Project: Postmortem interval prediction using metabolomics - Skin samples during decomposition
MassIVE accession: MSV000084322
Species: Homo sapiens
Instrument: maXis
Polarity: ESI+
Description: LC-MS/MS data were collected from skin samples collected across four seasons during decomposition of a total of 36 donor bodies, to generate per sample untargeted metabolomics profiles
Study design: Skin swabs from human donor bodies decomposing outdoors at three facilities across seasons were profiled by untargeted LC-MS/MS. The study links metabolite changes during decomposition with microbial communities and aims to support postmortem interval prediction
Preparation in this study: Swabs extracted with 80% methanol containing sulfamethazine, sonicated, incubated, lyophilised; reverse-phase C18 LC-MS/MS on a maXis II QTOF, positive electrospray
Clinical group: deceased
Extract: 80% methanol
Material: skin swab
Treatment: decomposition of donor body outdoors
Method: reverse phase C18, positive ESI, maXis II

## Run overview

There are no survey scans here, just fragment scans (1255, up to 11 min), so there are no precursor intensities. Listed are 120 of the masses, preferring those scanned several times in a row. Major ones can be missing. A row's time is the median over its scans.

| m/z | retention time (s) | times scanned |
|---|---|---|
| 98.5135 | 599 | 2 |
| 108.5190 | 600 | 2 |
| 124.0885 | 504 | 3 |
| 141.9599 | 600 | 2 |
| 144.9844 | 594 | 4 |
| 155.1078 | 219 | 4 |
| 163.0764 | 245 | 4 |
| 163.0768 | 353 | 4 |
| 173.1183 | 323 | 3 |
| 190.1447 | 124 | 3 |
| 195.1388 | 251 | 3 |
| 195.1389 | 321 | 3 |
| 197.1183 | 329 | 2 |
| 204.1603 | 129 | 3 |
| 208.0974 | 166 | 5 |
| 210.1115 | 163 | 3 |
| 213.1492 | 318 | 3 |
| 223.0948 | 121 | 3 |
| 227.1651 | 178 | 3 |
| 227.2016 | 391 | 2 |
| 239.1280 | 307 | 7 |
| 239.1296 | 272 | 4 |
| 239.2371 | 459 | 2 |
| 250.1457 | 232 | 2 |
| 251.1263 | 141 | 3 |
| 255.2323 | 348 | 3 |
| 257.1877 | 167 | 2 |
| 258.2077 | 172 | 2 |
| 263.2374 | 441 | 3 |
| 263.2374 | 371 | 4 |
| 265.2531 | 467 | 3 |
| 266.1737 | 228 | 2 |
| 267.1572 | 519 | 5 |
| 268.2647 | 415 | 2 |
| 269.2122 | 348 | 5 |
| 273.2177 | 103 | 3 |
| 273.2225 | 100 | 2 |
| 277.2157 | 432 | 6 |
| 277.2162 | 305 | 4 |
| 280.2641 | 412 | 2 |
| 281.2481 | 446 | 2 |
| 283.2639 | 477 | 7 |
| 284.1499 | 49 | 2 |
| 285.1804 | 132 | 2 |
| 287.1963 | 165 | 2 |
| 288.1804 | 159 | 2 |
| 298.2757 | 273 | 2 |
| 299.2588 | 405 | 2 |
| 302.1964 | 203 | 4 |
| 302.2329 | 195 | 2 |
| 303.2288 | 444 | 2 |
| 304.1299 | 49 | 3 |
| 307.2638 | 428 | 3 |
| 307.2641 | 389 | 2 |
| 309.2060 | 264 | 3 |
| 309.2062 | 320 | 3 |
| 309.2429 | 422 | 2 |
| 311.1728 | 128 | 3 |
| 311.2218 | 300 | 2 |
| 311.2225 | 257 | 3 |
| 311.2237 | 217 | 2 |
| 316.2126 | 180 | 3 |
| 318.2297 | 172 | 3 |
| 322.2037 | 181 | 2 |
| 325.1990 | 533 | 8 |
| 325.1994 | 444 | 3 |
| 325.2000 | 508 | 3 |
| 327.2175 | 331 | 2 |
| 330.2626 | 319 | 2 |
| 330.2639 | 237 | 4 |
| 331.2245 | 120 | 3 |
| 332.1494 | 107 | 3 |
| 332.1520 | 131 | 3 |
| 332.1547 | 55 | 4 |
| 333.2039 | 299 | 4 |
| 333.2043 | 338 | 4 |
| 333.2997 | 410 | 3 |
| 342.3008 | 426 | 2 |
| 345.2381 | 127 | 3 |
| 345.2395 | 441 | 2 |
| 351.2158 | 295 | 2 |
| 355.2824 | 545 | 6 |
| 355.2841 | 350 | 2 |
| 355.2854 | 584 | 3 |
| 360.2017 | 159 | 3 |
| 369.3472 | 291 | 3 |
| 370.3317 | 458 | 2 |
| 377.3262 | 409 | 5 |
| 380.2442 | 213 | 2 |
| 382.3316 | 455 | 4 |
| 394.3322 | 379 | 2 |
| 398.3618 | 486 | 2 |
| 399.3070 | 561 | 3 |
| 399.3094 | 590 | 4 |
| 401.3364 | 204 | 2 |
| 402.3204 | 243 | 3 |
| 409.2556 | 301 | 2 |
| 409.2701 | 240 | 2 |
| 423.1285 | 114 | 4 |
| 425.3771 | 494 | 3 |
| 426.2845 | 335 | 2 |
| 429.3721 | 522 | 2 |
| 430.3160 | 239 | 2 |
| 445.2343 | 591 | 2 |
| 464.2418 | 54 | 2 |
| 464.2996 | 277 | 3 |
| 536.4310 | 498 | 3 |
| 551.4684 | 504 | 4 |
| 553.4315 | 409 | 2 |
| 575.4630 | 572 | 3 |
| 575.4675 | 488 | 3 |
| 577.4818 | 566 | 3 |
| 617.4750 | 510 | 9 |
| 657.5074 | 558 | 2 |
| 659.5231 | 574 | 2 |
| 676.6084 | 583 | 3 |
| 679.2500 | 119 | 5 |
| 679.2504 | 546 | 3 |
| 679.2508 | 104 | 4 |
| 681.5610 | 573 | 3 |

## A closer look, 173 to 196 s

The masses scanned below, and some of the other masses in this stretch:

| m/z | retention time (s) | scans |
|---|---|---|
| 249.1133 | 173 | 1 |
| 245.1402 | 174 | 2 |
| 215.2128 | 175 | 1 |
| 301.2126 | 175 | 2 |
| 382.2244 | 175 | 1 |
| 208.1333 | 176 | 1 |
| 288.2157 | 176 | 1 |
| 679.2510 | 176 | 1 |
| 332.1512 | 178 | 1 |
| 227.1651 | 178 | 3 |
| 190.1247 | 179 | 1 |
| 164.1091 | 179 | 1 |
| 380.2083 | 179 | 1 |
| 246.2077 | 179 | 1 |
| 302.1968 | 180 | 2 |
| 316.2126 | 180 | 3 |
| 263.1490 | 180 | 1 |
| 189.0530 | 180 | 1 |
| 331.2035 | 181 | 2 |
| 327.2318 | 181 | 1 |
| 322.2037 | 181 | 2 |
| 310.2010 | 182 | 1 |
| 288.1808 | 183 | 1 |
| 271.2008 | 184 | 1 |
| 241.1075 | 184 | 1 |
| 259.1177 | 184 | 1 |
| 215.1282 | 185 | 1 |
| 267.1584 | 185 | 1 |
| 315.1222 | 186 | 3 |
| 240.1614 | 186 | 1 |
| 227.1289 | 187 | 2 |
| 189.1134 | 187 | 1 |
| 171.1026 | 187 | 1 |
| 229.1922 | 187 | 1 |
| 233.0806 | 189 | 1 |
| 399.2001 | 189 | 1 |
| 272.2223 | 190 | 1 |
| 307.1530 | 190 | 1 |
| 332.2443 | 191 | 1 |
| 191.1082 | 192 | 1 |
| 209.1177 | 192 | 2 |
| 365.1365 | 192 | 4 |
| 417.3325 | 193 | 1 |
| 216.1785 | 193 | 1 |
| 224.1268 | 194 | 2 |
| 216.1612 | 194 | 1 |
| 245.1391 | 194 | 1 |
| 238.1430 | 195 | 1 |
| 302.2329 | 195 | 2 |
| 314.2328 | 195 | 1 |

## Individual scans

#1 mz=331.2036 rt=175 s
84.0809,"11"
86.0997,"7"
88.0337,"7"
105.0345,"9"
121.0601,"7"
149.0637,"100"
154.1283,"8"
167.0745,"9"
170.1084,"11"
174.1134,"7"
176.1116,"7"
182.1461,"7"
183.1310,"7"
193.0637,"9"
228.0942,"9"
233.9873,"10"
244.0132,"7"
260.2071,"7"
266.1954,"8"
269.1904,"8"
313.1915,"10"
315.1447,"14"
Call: Low-mass fragments fit 84.0809 C5H10N+. Candidate ion formulas, none certain: C16H31N2O3S+, score 0.14. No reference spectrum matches.

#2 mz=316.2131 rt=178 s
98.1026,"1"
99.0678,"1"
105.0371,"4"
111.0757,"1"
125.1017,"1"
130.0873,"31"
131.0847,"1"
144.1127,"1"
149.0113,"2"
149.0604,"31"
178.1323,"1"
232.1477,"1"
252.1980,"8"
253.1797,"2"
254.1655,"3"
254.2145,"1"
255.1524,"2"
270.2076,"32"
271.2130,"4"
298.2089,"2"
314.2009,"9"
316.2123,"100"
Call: Tentative composition C16H30NO5+. This scan alone may not settle the call.
Annotated peaks: m/z 130.0873 C6H12NO2+; m/z 131.0847 C10H11+; m/z 149.0604 C9H9O2+; m/z 252.1980 C15H26NO2+; m/z 253.1797 C15H25O3+; m/z 270.2076 C15H28NO3+; m/z 316.2123 precursor

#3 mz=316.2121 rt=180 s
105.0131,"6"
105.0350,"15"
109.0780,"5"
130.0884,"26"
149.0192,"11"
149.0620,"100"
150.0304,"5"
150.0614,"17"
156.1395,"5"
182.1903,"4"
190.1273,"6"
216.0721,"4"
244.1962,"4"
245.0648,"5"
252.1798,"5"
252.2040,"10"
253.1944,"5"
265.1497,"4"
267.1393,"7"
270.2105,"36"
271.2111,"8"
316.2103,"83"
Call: Tentative composition C16H30NO5+. This scan alone may not settle the call. Some main peaks are unassigned, so the spectrum may be mixed.

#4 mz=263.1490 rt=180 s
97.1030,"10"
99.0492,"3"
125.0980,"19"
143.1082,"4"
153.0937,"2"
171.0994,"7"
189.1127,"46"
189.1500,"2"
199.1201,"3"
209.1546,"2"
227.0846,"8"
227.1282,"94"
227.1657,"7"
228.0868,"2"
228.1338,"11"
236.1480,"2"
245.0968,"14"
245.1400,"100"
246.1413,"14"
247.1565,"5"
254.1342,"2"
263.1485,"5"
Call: Tentatively the lipid MG 9:1;O2 (C12H22O6, [M+H]+).
Annotated peaks: m/z 97.1030 C7H13+; m/z 189.1127 C9H17O4+; m/z 227.1282 C12H19O4+; m/z 245.1400 C12H21O5+; m/z 263.1485 precursor

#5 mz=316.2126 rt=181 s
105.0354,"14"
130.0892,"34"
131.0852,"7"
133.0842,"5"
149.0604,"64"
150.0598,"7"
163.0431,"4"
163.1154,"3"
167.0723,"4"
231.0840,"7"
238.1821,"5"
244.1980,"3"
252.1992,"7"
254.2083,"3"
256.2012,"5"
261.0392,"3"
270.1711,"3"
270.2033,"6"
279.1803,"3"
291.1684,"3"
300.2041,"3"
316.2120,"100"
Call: Tentative composition C16H30NO5+. This scan alone may not settle the call.
Annotated peaks: m/z 131.0852 C10H11+; m/z 133.0842 C6H13O3+; m/z 149.0604 C9H9O2+; m/z 238.1821 C14H24NO2+; m/z 270.1711 C14H24NO4+; m/z 316.2120 precursor

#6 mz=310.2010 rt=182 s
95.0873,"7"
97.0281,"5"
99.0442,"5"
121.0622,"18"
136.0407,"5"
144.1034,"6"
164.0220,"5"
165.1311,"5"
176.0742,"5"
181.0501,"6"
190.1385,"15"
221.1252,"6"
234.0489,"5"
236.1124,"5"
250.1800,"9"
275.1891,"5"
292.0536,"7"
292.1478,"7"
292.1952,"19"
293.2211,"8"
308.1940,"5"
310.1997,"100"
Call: Tentative composition C17H28NO4+. This scan alone may not settle the call.

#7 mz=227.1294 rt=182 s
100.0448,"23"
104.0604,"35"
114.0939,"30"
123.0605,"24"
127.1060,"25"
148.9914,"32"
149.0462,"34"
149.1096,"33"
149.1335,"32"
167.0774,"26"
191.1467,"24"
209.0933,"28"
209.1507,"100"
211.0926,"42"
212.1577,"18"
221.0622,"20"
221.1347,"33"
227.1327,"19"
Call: Tentative composition C12H19O4+. This scan alone may not settle the call. Some main peaks are unassigned, so the spectrum may be mixed.

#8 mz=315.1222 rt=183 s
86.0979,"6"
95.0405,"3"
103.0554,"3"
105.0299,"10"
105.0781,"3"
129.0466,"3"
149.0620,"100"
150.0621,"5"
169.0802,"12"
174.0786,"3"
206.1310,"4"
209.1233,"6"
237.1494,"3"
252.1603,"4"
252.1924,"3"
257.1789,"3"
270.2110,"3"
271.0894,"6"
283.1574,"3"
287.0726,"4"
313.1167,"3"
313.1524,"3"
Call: Composition C18H19O5+; not identified further. This scan alone may not settle the call. Some main peaks are unassigned, so the spectrum may be mixed.

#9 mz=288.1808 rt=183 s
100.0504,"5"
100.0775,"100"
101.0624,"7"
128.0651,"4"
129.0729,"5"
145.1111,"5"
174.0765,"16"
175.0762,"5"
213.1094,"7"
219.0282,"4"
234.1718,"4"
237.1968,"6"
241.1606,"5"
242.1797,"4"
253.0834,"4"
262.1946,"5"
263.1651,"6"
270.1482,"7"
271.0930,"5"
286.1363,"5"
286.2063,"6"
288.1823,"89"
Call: Tentative composition C14H26NO5+. This scan alone may not settle the call.
Chance of each structure for C14H25NO5 [M+H]+: 13% O=C(O)CCCCCCCC(=O)NCCCCC(=O)O (in silico); 87% none of these
Annotated peaks: m/z 100.0775 C5H10NO+; m/z 174.0765 C7H12NO4+; m/z 175.0762 C11H11O2+; m/z 234.1718 C11H24NO4+; m/z 288.1823 precursor

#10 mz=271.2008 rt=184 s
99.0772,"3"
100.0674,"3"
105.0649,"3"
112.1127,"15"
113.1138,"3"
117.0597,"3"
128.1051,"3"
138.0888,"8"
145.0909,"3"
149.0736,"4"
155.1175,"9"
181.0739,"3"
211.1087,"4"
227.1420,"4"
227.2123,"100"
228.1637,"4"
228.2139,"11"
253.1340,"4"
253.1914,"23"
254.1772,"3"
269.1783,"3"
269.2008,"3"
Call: Tentative composition C14H27N2O3+.
Annotated peaks: m/z 112.1127 C7H14N+; m/z 155.1175 C8H15N2O+; m/z 227.2123 C13H27N2O+; m/z 253.1914 C14H25N2O2+

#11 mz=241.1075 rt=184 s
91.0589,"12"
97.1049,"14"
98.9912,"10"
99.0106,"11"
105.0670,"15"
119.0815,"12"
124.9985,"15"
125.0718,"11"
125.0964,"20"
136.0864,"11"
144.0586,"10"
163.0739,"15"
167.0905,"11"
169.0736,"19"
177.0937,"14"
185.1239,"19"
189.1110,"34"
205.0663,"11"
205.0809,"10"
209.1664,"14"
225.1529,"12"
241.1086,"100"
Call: Tentative composition C12H17O5+. This scan alone may not settle the call.

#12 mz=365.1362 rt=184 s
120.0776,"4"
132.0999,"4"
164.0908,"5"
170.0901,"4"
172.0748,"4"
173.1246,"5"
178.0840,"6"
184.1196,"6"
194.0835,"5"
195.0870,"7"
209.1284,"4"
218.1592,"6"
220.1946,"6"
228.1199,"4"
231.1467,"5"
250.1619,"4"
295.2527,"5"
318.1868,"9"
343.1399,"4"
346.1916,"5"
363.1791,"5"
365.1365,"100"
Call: Composition C20H22NaO5+; not identified further. Another ion of the same compound would help confirm this.

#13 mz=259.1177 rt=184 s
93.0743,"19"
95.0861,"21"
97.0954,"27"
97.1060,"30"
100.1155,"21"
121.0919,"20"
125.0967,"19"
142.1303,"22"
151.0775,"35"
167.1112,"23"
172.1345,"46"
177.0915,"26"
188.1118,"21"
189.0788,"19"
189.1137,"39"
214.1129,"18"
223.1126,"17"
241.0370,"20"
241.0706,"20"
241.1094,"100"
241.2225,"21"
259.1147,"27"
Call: Mass differences fit H2O to 241.1094. Low-mass fragments fit 95.0861 C7H11+. No confident formula. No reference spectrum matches.

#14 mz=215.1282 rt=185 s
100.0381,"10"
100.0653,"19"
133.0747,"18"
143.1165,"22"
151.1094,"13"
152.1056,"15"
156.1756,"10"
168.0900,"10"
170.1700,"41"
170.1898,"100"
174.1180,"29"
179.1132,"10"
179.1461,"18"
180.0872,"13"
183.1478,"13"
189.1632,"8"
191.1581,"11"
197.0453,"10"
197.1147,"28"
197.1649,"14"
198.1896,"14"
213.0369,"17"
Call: Tentative composition C11H19O4+. This scan alone may not settle the call. Some main peaks are unassigned, so the spectrum may be mixed.

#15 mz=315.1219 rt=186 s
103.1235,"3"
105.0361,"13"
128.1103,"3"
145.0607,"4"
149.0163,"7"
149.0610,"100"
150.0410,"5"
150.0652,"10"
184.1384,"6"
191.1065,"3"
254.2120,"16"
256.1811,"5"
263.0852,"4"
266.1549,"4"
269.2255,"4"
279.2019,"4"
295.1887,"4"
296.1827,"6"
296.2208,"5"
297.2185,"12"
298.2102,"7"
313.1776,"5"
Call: Tentatively Diethylene glycol dibenzoate, O=C(OCCOCCOC(=O)c1ccccc1)c1ccccc1 or a related isomer (C18H18O5, [M+H]+).
Chance of each structure for C18H18O5 [M+H]+: 43% Diethylene glycol dibenzoate, O=C(OCCOCCOC(=O)c1ccccc1)c1ccccc1; 57% none of these
Annotated peaks: m/z 149.0610 C9H9O2+

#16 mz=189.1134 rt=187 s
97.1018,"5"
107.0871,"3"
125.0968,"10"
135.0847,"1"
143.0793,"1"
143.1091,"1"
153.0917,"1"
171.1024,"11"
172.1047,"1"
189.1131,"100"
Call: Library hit: Azelaic acid; C9H16O4; [M+H]+; O=C(O)CCCCCCCC(=O)O.
Annotated peaks: m/z 97.1018 C7H13+; m/z 107.0871 C8H11+; m/z 125.0968 C8H13O+; m/z 153.0917 C9H13O2+; m/z 171.1024 C9H15O3+; m/z 189.1131 precursor

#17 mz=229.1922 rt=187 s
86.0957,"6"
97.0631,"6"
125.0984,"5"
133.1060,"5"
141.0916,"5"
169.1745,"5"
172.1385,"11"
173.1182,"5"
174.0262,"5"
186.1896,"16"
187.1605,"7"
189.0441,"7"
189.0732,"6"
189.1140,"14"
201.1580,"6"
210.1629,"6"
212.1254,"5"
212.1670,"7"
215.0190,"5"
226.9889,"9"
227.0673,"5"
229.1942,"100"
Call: Mass differences fit NH3 to 212.1670. Low-mass fragments fit 86.0957 C5H12N+. No confident formula. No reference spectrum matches.

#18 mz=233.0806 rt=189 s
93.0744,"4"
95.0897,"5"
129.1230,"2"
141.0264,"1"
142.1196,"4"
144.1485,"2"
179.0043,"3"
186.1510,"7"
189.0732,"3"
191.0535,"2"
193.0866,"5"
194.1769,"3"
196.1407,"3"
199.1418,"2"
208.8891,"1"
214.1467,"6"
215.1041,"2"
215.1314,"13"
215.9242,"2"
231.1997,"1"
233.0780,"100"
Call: Tentative composition C11H14NaO4+. Another ion of the same compound would help confirm this.

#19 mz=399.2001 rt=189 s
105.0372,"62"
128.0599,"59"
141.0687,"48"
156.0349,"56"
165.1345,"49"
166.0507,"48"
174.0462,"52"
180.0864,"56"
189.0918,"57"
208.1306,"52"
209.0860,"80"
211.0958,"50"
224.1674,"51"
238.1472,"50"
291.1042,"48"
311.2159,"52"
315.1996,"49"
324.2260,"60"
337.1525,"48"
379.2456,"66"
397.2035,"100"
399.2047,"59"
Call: Comes out with scan 16, and together they fit one molecule, C9H16O4, as [M+H]+ there and [2M+Na]+ here. That would make the ion C18H32NaO8+.

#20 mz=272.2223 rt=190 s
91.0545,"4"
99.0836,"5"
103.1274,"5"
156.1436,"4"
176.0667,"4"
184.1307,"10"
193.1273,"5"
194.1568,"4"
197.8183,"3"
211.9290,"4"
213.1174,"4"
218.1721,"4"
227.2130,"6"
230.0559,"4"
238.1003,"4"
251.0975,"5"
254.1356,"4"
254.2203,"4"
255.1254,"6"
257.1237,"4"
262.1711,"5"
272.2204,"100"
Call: Tentative composition C15H30NO3+. This scan alone may not settle the call.

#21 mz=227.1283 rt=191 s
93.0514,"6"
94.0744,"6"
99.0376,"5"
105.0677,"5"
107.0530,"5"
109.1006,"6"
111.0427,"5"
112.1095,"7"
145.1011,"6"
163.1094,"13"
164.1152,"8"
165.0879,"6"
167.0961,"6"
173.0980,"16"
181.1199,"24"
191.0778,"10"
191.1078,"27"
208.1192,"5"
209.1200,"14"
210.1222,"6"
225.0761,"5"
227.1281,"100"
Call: Tentative composition C12H19O4+.

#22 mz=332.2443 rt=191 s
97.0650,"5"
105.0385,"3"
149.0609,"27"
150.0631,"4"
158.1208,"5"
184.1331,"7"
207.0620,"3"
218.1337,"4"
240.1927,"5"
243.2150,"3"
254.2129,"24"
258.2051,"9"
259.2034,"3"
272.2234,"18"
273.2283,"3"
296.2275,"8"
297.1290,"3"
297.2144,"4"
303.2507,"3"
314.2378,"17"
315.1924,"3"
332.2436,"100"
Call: Tentative composition C17H34NO5+. This scan alone may not settle the call.
Annotated peaks: m/z 97.0650 C6H9O+; m/z 149.0609 C9H9O2+; m/z 184.1331 C10H18NO2+; m/z 254.2129 C15H28NO2+; m/z 258.2051 C14H28NO3+; m/z 272.2234 C15H30NO3+; m/z 332.2436 precursor

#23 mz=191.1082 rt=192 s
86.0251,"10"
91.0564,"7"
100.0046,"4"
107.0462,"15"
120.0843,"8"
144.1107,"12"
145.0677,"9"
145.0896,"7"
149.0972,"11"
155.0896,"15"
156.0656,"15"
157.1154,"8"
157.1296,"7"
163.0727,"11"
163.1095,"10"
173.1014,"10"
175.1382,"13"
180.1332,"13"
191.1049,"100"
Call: Tentative composition C12H15O2+. This scan alone may not settle the call.

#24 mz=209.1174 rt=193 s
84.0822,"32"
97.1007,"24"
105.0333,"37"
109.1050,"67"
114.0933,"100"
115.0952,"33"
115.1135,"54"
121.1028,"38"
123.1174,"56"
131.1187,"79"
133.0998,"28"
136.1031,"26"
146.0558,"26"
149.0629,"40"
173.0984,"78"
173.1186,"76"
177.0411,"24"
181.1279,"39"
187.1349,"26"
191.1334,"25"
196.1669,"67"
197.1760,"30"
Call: Mass differences fit 2 H2O to 173.0984, C3H2O3 to 123.1174. Low-mass fragments fit 123.1174 C9H15+, 121.1028 C9H13+, 115.1135 C7H15O+, 97.1007 C7H13+, 84.0822 C5H10N+. No confident formula. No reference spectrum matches.

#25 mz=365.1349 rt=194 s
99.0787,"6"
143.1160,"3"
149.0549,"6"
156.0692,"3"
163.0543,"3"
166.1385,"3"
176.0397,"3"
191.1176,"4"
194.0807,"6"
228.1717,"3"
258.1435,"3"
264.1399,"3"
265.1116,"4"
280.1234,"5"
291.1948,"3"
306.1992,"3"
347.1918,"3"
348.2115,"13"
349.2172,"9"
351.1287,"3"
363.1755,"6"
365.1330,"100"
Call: Composition C20H22NaO5+; not identified further. Another ion of the same compound would help confirm this.

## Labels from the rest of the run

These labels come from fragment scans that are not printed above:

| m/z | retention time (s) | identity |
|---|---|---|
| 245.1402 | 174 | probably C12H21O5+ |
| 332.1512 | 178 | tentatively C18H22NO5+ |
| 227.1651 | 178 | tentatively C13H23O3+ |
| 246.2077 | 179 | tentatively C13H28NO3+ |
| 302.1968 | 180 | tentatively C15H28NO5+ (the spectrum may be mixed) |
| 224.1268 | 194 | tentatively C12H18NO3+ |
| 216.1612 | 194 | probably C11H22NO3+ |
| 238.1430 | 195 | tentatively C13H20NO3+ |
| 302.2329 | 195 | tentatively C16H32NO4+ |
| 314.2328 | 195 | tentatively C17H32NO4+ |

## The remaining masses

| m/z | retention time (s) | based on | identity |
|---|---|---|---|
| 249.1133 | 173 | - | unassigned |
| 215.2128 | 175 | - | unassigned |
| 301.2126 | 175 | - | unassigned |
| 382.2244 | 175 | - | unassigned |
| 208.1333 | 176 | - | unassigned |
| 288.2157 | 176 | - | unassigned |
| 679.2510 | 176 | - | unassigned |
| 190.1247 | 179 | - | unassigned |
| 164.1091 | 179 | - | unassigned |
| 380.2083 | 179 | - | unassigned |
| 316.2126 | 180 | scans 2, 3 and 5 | tentatively C16H30NO5+ |
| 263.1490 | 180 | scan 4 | tentatively MG 9:1;O2, C12H22O6 [M+H]+ |
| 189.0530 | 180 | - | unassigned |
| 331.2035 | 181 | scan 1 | unassigned |
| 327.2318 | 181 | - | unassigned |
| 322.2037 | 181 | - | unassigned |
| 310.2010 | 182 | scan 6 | tentatively C17H28NO4+ |
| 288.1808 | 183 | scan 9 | tentatively C14H26NO5+ |
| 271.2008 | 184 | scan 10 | tentatively C14H27N2O3+ |
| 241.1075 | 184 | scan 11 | tentatively C12H17O5+ |
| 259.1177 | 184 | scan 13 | unassigned |
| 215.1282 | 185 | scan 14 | tentatively C11H19O4+ (the spectrum may be mixed) |
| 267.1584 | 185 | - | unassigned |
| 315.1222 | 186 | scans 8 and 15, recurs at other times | tentatively Diethylene glycol dibenzoate or an isomer, C18H18O5 [M+H]+, usually a lab contaminant (perhaps background, or a peak's tail) |
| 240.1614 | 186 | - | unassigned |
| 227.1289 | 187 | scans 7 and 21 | tentatively C12H19O4+ (the spectrum may be mixed) |
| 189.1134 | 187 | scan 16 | putatively Azelaic acid, C9H16O4 [M+H]+ |
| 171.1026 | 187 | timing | probably [M+H-H2O]+ of the molecule that gives 189.1134 (putatively Azelaic acid) |
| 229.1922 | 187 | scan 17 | unassigned |
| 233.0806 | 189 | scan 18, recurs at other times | tentatively C11H14NaO4+ (perhaps background, or a peak's tail) |
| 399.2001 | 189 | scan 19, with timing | probably [2M+Na]+ of the molecule that gives 189.1134 (putatively Azelaic acid) |
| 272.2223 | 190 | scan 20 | tentatively C15H30NO3+ |
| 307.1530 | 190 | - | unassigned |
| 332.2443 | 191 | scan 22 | tentatively C17H34NO5+ |
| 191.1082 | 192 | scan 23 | tentatively C12H15O2+ |
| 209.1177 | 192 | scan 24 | unassigned |
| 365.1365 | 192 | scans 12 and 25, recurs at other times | probably C20H22NaO5+ (perhaps background, or a peak's tail) |
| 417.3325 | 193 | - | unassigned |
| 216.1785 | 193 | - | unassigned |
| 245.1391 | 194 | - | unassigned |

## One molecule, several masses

- At 187 s, 3 masses probably come from one molecule, putatively Azelaic acid (C9H16O4): 189.1134 [M+H]+, 171.1026 [M+H-H2O]+ and 399.2001 [2M+Na]+.